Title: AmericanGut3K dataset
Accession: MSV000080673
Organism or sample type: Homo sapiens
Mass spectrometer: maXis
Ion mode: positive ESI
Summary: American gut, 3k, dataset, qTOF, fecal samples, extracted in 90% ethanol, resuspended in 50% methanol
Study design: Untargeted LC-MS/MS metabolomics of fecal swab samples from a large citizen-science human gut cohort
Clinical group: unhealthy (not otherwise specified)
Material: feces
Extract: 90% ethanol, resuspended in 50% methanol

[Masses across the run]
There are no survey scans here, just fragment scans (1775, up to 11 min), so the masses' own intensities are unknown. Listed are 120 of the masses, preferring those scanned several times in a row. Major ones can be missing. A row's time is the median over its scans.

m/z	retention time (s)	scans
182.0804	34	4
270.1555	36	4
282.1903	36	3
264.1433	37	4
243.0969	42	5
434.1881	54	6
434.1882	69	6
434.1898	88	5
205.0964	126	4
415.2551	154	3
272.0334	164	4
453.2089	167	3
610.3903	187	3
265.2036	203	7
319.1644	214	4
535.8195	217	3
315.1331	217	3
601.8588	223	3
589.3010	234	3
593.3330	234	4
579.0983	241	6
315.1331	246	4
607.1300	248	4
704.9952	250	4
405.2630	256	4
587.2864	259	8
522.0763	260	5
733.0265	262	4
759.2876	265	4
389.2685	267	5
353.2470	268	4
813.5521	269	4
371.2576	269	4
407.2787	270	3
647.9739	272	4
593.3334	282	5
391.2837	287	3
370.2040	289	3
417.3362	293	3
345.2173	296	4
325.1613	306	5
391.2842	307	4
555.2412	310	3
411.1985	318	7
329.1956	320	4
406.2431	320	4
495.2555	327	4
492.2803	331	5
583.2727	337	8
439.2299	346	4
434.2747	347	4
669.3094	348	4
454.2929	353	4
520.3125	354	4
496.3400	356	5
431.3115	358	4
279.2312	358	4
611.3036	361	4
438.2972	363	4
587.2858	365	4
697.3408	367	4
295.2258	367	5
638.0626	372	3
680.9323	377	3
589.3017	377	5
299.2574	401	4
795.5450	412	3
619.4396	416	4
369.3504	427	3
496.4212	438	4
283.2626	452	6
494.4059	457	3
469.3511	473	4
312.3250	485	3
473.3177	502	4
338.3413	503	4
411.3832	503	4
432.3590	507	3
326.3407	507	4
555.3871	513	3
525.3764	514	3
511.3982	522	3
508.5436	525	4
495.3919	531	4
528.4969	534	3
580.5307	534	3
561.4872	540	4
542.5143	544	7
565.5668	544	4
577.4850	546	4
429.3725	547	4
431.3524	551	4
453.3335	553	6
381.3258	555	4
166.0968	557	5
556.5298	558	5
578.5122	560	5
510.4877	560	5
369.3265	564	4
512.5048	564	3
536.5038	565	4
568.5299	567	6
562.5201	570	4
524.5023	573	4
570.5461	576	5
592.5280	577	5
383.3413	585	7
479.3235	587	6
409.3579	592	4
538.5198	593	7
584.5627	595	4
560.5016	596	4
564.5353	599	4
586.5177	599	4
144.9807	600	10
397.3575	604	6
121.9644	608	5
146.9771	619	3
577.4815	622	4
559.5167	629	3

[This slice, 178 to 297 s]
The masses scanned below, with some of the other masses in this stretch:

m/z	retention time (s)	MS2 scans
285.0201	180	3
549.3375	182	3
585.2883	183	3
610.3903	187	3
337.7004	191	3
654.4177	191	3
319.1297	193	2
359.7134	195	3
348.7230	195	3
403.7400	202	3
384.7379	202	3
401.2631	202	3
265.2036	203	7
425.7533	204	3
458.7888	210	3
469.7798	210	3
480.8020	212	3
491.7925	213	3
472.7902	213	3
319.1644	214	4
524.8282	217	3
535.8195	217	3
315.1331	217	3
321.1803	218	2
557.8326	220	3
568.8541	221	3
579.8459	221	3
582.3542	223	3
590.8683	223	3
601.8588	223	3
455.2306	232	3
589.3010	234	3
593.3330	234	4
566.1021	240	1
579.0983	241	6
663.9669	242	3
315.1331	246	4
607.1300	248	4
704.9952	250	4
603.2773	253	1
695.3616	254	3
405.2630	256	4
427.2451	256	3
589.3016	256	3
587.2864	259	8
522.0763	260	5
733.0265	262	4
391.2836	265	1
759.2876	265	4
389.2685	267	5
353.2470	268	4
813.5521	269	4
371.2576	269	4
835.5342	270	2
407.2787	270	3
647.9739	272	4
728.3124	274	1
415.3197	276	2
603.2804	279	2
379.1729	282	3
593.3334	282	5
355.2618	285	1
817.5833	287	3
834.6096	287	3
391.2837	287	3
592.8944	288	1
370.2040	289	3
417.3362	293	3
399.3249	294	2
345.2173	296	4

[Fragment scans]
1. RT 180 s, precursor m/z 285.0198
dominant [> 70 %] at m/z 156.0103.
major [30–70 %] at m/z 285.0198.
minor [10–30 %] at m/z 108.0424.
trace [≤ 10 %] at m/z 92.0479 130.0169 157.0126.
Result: Sulfachloropyridazine, Nc1ccc(S(=O)(=O)Nc2ccc(Cl)nn2)cc1; C10H9ClN4O2S, [M+H]+. No standard was run. (p = 0.91). Likely class: Benzene and substituted derivatives.
Possible structures for C10H9ClN4O2S [M+H]+ (probability):
Sulfachloropyridazine, Nc1ccc(S(=O)(=O)Nc2ccc(Cl)nn2)cc1 91%
Sulfaclozine, Nc1ccc(S(=O)(=O)Nc2cncc(Cl)n2)cc1 4%
none of these 5%
Peak assignments:
108.0424: C4H4N4+•
130.0169: C4H5ClN3+
156.0103: C6H6NO2S+
285.0198: C10H10ClN4O2S+ precursor

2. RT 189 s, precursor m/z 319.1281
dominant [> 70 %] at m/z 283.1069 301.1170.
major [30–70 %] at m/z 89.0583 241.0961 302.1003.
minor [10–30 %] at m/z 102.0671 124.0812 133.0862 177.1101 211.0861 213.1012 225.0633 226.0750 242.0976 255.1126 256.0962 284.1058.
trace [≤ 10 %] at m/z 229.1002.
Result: Ion formula probably C16H19N2O5+. (p = 0.68).
Peak assignments:
133.0862: C6H13O3+
211.0861: C13H11N2O+
213.1012: C13H13N2O+
225.0633: C10H11NO5+•
241.0961: C14H13N2O2+ (C2H6O3 lost)
255.1126: C15H15N2O2+ (CH2O2 + H2O lost)
256.0962: C15H14NO3+ (CH5NO2 lost)
283.1069: C16H15N2O3+ (2 H2O lost)
301.1170: C16H17N2O4+ (H2O lost)
302.1003: C16H16NO5+ (NH3 lost)

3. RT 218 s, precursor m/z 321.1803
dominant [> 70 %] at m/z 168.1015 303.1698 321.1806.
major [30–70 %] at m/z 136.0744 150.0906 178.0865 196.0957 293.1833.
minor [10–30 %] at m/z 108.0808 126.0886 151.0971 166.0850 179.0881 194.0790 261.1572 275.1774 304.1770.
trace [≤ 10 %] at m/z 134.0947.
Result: Likely formula C17H24N2O4 ([M+H]+, ion C17H25N2O4+). (p = 0.88).
Peak assignments:
108.0808: C7H10N+
136.0744: C8H10NO+
150.0906: C9H12NO+
151.0971: C6H15O4+
166.0850: C9H12NO2+
168.1015: C9H14NO2+
178.0865: C10H12NO2+
196.0957: C10H14NO3+
293.1833: C16H25N2O3+ (CO lost)
303.1698: C17H23N2O3+ (H2O lost)
304.1770: C17H24N2O3+•
321.1806: C17H25N2O4+ precursor

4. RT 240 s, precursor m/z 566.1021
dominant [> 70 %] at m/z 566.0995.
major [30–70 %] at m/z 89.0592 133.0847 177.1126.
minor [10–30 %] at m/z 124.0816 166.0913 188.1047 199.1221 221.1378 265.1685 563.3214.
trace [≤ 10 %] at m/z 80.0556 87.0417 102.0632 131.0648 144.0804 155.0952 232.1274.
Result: Fragments with one fitting formula: 144.0804 C10H10N+, 89.0592 C4H9O2+. Often a marker: 89.0592 (polyethylene glycol unit); isomers are possible.

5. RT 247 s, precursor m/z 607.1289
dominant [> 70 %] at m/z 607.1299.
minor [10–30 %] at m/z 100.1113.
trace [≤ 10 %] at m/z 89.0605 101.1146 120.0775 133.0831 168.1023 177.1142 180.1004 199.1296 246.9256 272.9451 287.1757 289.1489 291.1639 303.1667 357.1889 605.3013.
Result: Fragments with one fitting formula: 100.1113 C6H14N+, 89.0605 C4H9O2+. Often a marker: 89.0605 (polyethylene glycol unit); isomers are possible.

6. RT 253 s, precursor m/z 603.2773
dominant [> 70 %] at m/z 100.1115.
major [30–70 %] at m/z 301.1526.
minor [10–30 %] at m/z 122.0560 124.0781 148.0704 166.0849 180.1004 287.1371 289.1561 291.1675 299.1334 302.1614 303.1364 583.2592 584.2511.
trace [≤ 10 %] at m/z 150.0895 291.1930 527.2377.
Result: Likely formula C33H38N4O7 ([M+H]+, ion C33H39N4O7+). A better scan would help confirm this. (p = 0.79).
Peak assignments:
100.1115: C6H14N+
148.0704: C4H10N3O3+
287.1371: C16H19N2O3+
299.1334: C12H19N4O5+
301.1526: C17H21N2O3+
302.1614: C17H22N2O3+•
303.1364: C21H19O2+

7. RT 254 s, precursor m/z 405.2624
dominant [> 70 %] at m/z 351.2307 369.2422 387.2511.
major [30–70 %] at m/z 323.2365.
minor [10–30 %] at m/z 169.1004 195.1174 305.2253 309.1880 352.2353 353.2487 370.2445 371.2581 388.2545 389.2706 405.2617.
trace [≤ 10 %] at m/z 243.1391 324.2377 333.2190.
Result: C24H36O5, [M+H]+: 3a-7,12-diketo-cholanic-acid or an isomer (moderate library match). CC(CCC(=O)O)C1CCC2C3C(=O)CC4CC(O)CCC4(C)C3CC(=O)C12C. Compound class: Steroids and steroid derivatives.
Peak assignments:
195.1174: C15H15+
243.1391: C16H19O2+
305.2253: C23H29+
323.2365: C23H31O+
333.2190: C24H29O+
351.2307: C24H31O2+ (3 H2O lost)
369.2422: C24H33O3+ (2 H2O lost)
387.2511: C24H35O4+ (H2O lost)
405.2617: C24H37O5+ precursor

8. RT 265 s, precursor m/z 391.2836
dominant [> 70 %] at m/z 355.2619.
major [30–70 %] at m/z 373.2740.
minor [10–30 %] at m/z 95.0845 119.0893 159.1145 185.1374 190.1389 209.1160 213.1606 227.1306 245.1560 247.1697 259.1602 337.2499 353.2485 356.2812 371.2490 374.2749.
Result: Ion formula C24H39O4+; adduct and structure open. (p = 1.00). Likely class: Steroids and steroid derivatives.
Possible structures for C24H38O4 [M+H]+ (probability):
3a,7k-chenodeoxy-cholic-acid, CC(CCC(=O)O)C1CCC2C3C(=O)CC4CC(O)CCC4(C)C3CCC12C 7%
3beta-Hydroxy-11-oxo-5beta-cholan-24-oic Acid, CC(CCC(=O)O)C1CCC2C3CCC4CC(O)CCC4(C)C3C(=O)CC12C 4%
none of these 89%
Peak assignments:
95.0845: C7H11+
209.1160: C12H17O3+
247.1697: C16H23O2+
337.2499: C24H33O+ (3 H2O lost)
355.2619: C24H35O2+ (2 H2O lost)
373.2740: C24H37O3+ (H2O lost)

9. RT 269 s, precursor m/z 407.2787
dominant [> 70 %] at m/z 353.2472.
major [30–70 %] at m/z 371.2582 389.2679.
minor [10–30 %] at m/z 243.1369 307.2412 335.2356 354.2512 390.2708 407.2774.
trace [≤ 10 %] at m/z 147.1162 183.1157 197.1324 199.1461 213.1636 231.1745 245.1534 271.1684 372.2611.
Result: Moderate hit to 3-alpha-7-beta-12-keto, CC(CCC(=O)O)C1CCC2C3C(O)CC4CC(O)CCC4(C)C3CC(=O)C12C; C24H38O5 as [M+H]+. The formula is firmer than the structure. Class: Lipids and lipid-like molecules / Steroids and steroid derivatives.
Peak assignments:
147.1162: C11H15+
183.1157: C14H15+
197.1324: C15H17+
213.1636: C16H21+
231.1745: C16H23O+
245.1534: C16H21O2+
307.2412: C23H31+
353.2472: C24H33O2+ (3 H2O lost)
371.2582: C24H35O3+ (2 H2O lost)
389.2679: C24H37O4+ (H2O lost)
407.2774: C24H39O5+ precursor

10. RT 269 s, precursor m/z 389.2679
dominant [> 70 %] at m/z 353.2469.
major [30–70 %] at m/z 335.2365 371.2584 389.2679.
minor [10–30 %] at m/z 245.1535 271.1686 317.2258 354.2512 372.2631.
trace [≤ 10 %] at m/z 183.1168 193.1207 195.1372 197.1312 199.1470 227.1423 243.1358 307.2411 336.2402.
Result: Elutes with scan 9, and together they fit one molecule, C24H38O5, as [M+H]+ there and [M+H-H2O]+ here. So this ion is probably C24H37O4+.
Peak assignments:
183.1168: C14H15+
193.1207: C12H17O2+
195.1372: C12H19O2+
197.1312: C15H17+
199.1470: C15H19+
227.1423: C16H19O+
243.1358: C16H19O2+
245.1535: C16H21O2+
271.1686: C18H23O2+
307.2411: C23H31+
317.2258: C24H29+
335.2365: C24H31O+ (3 H2O lost)
353.2469: C24H33O2+ (2 H2O lost)
371.2584: C24H35O3+ (H2O lost)
389.2679: C24H37O4+ precursor

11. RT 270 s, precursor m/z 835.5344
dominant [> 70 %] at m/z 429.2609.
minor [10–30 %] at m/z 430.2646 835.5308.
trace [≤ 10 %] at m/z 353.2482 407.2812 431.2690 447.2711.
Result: Comes out with scan 9, and the two masses fit one molecule, C24H38O5, as [M+H]+ there and [2M+Na]+ here. That would make the ion C48H76NaO10+.
Peak assignments:
353.2482: C24H33O2+
407.2812: C24H39O5+
835.5308: C48H76NaO10+ precursor

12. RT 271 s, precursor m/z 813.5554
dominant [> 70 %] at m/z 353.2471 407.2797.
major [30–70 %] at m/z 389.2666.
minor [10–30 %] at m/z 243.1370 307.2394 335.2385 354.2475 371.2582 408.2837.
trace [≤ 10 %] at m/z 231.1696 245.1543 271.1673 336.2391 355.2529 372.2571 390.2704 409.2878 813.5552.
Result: Appears at about the same time as scan 9, and together they fit one molecule, C24H38O5, as [M+H]+ there and [2M+H]+ here. That would make the ion C48H77O10+.
Peak assignments:
243.1370: C16H19O2+
245.1543: C16H21O2+
271.1673: C18H23O2+
307.2394: C23H31+
335.2385: C24H31O+
353.2471: C24H33O2+
371.2582: C24H35O3+
389.2666: C24H37O4+
407.2797: C24H39O5+
813.5552: C48H77O10+ precursor

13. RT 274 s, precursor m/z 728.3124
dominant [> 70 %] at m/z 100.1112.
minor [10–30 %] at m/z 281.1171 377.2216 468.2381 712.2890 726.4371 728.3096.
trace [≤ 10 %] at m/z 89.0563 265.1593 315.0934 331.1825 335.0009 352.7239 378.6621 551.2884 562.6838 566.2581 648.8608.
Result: Fragments with one fitting formula: 100.1112 C6H14N+.

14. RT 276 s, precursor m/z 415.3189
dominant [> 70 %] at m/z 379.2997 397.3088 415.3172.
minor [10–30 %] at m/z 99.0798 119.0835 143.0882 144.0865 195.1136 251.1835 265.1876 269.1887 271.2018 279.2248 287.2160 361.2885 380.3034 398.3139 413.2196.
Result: Likely formula C27H42O3 ([M+H]+, ion C27H43O3+).

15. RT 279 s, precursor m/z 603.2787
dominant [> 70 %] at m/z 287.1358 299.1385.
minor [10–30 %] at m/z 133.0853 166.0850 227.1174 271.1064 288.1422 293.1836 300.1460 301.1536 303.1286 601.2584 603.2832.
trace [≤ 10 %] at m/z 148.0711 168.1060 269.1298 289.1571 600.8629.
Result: Ion formula probably C33H39N4O7+. (p = 0.56).
Peak assignments:
148.0711: C4H10N3O3+
166.0850: C9H12NO2+
227.1174: C14H15N2O+
269.1298: C16H17N2O2+
271.1064: C15H15N2O3+
289.1571: C21H21O+
293.1836: C16H25N2O3+
299.1385: C17H19N2O3+
300.1460: C17H20N2O3+•
301.1536: C17H21N2O3+
303.1286: C11H19N4O6+
603.2832: C33H39N4O7+ precursor

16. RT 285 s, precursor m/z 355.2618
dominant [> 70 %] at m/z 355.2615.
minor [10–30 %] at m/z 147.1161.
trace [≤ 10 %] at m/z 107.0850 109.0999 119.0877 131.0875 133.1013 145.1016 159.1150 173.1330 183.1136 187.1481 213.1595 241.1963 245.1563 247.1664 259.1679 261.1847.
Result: Ion formula C24H35O2+; adduct and structure open. (p = 0.94).
Peak assignments:
107.0850: C8H11+
109.0999: C8H13+
133.1013: C10H13+
145.1016: C11H13+
147.1161: C11H15+
173.1330: C13H17+
187.1481: C14H19+
259.1679: C17H23O2+ (C7H12 lost)
261.1847: C17H25O2+ (C7H10 lost)
355.2615: C24H35O2+ precursor

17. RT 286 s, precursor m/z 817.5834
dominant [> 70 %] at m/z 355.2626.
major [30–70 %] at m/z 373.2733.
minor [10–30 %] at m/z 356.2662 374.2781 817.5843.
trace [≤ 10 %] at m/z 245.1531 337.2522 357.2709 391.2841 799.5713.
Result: Ion formula C48H81O10+; adduct and structure open. (p = 1.00). Likely class: Steroids and steroid derivatives.
Peak assignments:
245.1531: C16H21O2+
337.2522: C24H33O+
355.2626: C24H35O2+
373.2733: C24H37O3+
391.2841: C24H39O4+
799.5713: C48H79O9+ (H2O lost)
817.5843: C48H81O10+ precursor

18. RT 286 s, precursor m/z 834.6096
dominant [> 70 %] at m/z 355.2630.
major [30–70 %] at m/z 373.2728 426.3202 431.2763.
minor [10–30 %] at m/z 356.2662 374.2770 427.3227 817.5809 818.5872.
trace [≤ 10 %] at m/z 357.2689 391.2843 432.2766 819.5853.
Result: Ion formula C48H84NO10+; adduct and structure open. (p = 0.97). Likely class: Steroids and steroid derivatives.
Peak assignments:
355.2630: C24H35O2+
373.2728: C24H37O3+
391.2843: C24H39O4+
426.3202: C24H44NO5+
431.2763: C26H39O5+
432.2766: C25H38NO5+
817.5809: C48H81O10+ (NH3 lost)
818.5872: C48H82O10+•

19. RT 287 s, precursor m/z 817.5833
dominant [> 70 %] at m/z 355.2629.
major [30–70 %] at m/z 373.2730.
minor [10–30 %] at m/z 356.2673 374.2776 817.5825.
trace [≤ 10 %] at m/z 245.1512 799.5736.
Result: Ion formula C48H81O10+; adduct and structure open. (p = 1.00). Likely class: Steroids and steroid derivatives.
Peak assignments:
355.2629: C24H35O2+
373.2730: C24H37O3+
799.5736: C48H79O9+ (H2O lost)
817.5825: C48H81O10+ precursor

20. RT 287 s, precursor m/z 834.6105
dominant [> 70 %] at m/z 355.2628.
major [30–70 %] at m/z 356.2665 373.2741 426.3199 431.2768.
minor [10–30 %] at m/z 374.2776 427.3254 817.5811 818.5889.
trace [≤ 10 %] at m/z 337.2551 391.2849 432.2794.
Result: Ion formula C48H84NO10+; adduct and structure open. (p = 0.97). Likely class: Steroids and steroid derivatives.
Peak assignments:
355.2628: C24H35O2+
373.2741: C24H37O3+
391.2849: C24H39O4+
426.3199: C24H44NO5+
431.2768: C26H39O5+
817.5811: C48H81O10+ (NH3 lost)
818.5889: C48H82O10+•

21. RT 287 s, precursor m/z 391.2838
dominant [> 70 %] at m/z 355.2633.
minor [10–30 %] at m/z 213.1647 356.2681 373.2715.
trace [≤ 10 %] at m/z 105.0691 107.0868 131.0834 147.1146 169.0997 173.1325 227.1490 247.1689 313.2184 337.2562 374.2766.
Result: Ion formula C24H39O4+; adduct and structure open. (p = 1.00). Likely class: Steroids and steroid derivatives.
Peak assignments:
105.0691: C8H9+
169.0997: C13H13+
173.1325: C13H17+
213.1647: C16H21+
247.1689: C16H23O2+
355.2633: C24H35O2+ (2 H2O lost)
373.2715: C24H37O3+ (H2O lost)

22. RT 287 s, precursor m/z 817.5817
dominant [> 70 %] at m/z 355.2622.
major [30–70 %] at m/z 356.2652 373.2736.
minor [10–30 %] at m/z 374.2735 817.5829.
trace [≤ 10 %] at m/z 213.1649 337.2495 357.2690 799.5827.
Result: Ion formula C48H81O10+; adduct and structure open. (p = 1.00). Likely class: Steroids and steroid derivatives.
Peak assignments:
355.2622: C24H35O2+
373.2736: C24H37O3+
817.5829: C48H81O10+ precursor

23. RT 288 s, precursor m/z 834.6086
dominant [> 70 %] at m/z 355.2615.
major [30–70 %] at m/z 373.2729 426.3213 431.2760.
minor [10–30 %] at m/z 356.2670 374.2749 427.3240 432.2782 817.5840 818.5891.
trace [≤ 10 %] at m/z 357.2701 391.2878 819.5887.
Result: Ion formula C48H84NO10+; adduct and structure open. (p = 0.97). Likely class: Steroids and steroid derivatives.
Peak assignments:
355.2615: C24H35O2+
373.2729: C24H37O3+
426.3213: C24H44NO5+
431.2760: C26H39O5+
817.5840: C48H81O10+ (NH3 lost)
818.5891: C48H82O10+•

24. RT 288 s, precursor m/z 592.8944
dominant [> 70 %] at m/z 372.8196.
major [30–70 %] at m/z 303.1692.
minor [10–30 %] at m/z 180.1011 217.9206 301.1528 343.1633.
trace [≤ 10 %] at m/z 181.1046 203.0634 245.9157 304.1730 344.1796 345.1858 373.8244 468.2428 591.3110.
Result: Likely inorganic or metal-containing ion. A better scan would help confirm this. (p = 0.78)

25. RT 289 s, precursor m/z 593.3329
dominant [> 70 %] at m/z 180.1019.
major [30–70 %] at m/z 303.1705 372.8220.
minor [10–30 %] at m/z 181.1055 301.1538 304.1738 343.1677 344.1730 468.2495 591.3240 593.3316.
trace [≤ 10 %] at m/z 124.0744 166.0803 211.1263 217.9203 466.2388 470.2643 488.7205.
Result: Likely formula C33H44N4O6 ([M+H]+, ion C33H45N4O6+). (p = 0.93). Likely class: Tetrapyrroles and derivatives.
Possible structures for C33H44N4O6 [M+H]+ (probability):
Urobilinogen, CCC1=C(C)C(Cc2[nH]c(Cc3[nH]c(CC4NC(=O)C(C)=C4CC)c(C)c3CCC(=O)O)c(CCC(=O)O)c2C)NC1=O 47%
CCC1=C(C)C(Cc2[nH]c(Cc3[nH]c(CC4NC(=O)C(CC)=C4C)c(C)c3CCC(=O)O)c(CCC(=O)O)c2C)NC1=O 14%
none of these 39%
Peak assignments:
180.1019: C10H14NO2+
301.1538: C17H21N2O3+
303.1705: C17H23N2O3+
343.1677: C24H23O2+
466.2388: C31H32NO3+
470.2643: C26H36N3O5+
593.3316: C33H45N4O6+ precursor

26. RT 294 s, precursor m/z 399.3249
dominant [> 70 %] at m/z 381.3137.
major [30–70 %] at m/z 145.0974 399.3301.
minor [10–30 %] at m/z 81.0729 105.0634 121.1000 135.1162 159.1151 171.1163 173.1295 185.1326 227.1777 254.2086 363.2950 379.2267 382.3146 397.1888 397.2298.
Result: Ranked ion formulas (unconfirmed): C25H44NaO2+, score 0.09. Losses from the precursor: H2O to 381.3137. Fragments with one fitting formula: 171.1163 C13H15+, 135.1162 C10H15+.

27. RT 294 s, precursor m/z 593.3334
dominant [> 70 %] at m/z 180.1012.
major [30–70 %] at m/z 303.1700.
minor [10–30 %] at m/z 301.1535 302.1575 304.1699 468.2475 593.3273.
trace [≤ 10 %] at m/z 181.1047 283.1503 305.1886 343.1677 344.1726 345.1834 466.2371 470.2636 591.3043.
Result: Likely formula C33H44N4O6 ([M+H]+, ion C33H45N4O6+). (p = 0.95). Likely class: Tetrapyrroles and derivatives.
Possible structures for C33H44N4O6 [M+H]+ (probability):
Urobilinogen, CCC1=C(C)C(Cc2[nH]c(Cc3[nH]c(CC4NC(=O)C(C)=C4CC)c(C)c3CCC(=O)O)c(CCC(=O)O)c2C)NC1=O 47%
CCC1=C(C)C(Cc2[nH]c(Cc3[nH]c(CC4NC(=O)C(CC)=C4C)c(C)c3CCC(=O)O)c(CCC(=O)O)c2C)NC1=O 14%
none of these 39%
Peak assignments:
180.1012: C10H14NO2+
301.1535: C17H21N2O3+
303.1700: C17H23N2O3+
304.1699: C21H22NO+
305.1886: C22H25O+
343.1677: C24H23O2+
345.1834: C24H25O2+
466.2371: C31H32NO3+
468.2475: C26H34N3O5+
470.2636: C26H36N3O5+
593.3273: C33H45N4O6+ precursor

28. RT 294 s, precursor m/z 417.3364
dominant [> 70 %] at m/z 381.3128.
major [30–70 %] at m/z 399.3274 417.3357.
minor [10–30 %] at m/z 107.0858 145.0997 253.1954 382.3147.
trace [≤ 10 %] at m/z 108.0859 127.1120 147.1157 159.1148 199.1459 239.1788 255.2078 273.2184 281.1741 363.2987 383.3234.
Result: Ion formula C27H45O3+; adduct and structure open. (p = 1.00). Likely class: Steroids and steroid derivatives.
Possible structures for C27H44O3 [M+H]+ (probability):
epoxy-7alpha-hydroxycholesterol, CC(CCC1OC1(C)C)C1CCC2C3C(O)C=C4CC(O)CCC4(C)C3CCC12C 10%
Calcitriol, C=C1C(=CC=C2CCCC3(C)C2CCC3C(C)CCCC(C)(C)O)CC(O)CC1O 9%
Secalciferol, C=C1CCC(O)CC1=CC=C1CCCC2(C)C1CCC2C(C)CCC(O)C(C)(C)O 6%
none of these 75%
Peak assignments:
107.0858: C8H11+
127.1120: C8H15O+
147.1157: C11H15+
381.3128: C27H41O+ (2 H2O lost)
399.3274: C27H43O2+ (H2O lost)
417.3357: C27H45O3+ precursor

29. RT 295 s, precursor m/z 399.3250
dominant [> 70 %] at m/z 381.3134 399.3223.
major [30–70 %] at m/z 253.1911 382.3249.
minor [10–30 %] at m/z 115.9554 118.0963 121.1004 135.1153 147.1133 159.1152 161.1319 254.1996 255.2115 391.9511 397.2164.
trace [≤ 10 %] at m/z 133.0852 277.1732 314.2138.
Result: Ion formula C27H43O2+; adduct and structure open. (p = 0.96). Likely class: Steroids and steroid derivatives.
Possible structures for C27H44O3 [M+H-H2O]+ (probability):
epoxy-7alpha-hydroxycholesterol, CC(CCC1OC1(C)C)C1CCC2C3C(O)C=C4CC(O)CCC4(C)C3CCC12C 18%
Calcitriol, C=C1C(=CC=C2CCCC3(C)C2CCC3C(C)CCCC(C)(C)O)CC(O)CC1O 14%
Secalciferol, C=C1CCC(O)CC1=CC=C1CCCC2(C)C1CCC2C(C)CCC(O)C(C)(C)O 10%
Tacalcitol, C=C1C(=CC=C2CCCC3(C)C2CCC3C(C)CCC(O)C(C)C)CC(O)CC1O 4%
none of these 54%
Peak assignments:
121.1004: C9H13+
161.1319: C12H17+
255.2115: C19H27+
381.3134: C27H41O+ (H2O lost)
382.3249: C27H42O+•
399.3223: C27H43O2+ precursor

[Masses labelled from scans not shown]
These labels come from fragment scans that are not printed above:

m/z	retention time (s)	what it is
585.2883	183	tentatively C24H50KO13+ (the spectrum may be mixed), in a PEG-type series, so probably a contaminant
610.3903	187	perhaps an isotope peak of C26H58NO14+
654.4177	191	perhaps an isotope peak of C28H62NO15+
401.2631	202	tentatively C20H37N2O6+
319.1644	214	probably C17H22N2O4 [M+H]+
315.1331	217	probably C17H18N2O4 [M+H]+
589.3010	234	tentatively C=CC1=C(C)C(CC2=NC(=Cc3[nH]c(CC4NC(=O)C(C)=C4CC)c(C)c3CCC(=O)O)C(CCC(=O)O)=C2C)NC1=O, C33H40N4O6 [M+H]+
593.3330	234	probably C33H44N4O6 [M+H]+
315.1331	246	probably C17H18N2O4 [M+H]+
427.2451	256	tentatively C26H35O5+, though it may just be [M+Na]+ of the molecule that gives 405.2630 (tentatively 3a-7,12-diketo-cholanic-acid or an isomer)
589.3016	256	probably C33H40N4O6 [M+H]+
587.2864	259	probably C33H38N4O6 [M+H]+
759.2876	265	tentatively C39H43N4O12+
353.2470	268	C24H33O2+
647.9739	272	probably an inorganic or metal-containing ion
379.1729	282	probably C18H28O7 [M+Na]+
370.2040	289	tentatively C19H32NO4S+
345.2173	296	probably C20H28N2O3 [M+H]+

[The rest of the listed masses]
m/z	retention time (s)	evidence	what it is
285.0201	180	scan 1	Sulfachloropyridazine, C10H9ClN4O2S [M+H]+, often an added standard
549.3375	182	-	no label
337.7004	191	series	probably an ethoxylated polymer, one of a series with steps of C2H4O
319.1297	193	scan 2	tentatively C16H19N2O5+
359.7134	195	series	probably an ethoxylated polymer, one of a series with steps of C2H4O
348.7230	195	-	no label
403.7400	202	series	probably an ethoxylated polymer, one of a series with steps of C2H4O
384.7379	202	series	probably an ethoxylated polymer, one of a series with steps of C2H4O
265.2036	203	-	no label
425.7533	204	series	probably an ethoxylated polymer, one of a series with steps of C2H4O
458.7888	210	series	probably an ethoxylated polymer, one of a series with steps of C2H4O
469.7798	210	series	probably an ethoxylated polymer, one of a series with steps of C2H4O
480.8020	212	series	probably an ethoxylated polymer, one of a series with steps of C2H4O
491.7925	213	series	probably an ethoxylated polymer, one of a series with steps of C2H4O
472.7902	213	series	probably an ethoxylated polymer, one of a series with steps of C2H4O
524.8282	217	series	probably an ethoxylated polymer, one of a series with steps of C2H4O
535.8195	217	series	probably an ethoxylated polymer, one of a series with steps of C2H4O
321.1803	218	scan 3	probably C17H24N2O4 [M+H]+
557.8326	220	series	probably an ethoxylated polymer, one of a series with steps of C2H4O
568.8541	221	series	probably an ethoxylated polymer, one of a series with steps of C2H4O
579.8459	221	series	probably an ethoxylated polymer, one of a series with steps of C2H4O
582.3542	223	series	probably an ethoxylated polymer, one of a series with steps of C2H4O
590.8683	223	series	probably an ethoxylated polymer, one of a series with steps of C2H4O
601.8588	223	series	probably an ethoxylated polymer, one of a series with steps of C2H4O
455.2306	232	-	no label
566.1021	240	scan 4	no label
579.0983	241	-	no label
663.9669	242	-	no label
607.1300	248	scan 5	no label
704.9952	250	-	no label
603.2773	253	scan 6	probably C33H38N4O7 [M+H]+
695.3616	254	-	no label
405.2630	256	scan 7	tentatively 3a-7,12-diketo-cholanic-acid or an isomer, C24H36O5 [M+H]+
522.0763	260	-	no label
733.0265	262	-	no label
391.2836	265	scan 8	C24H39O4+
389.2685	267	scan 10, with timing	probably [M+H-H2O]+ of the molecule that gives 407.2787 (tentatively 3-alpha-7-beta-12-keto or an isomer)
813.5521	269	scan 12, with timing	probably [2M+H]+ of the molecule that gives 407.2787 (tentatively 3-alpha-7-beta-12-keto or an isomer)
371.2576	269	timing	probably [M+H-2H2O]+ of the molecule that gives 407.2787 (tentatively 3-alpha-7-beta-12-keto or an isomer)
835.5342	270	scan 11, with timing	probably [2M+Na]+ of the molecule that gives 407.2787 (tentatively 3-alpha-7-beta-12-keto or an isomer)
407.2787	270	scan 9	tentatively 3-alpha-7-beta-12-keto or an isomer, C24H38O5 [M+H]+
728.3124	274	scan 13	no label
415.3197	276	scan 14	probably C27H42O3 [M+H]+
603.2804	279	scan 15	tentatively C33H39N4O7+
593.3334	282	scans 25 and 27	probably C33H44N4O6 [M+H]+
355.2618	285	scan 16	C24H35O2+
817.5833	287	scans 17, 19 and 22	C48H81O10+
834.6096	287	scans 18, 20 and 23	C48H84NO10+
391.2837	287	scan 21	C24H39O4+
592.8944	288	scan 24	probably an inorganic or metal-containing ion
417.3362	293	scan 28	C27H45O3+
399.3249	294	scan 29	C27H43O2+

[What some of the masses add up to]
- At 270 s, 5 masses probably come from one molecule, tentatively 3-alpha-7-beta-12-keto or an isomer (C24H38O5): 407.2787 [M+H]+, 389.2685 [M+H-H2O]+, 371.2576 [M+H-2H2O]+, 813.5521 [2M+H]+ and 835.5342 [2M+Na]+.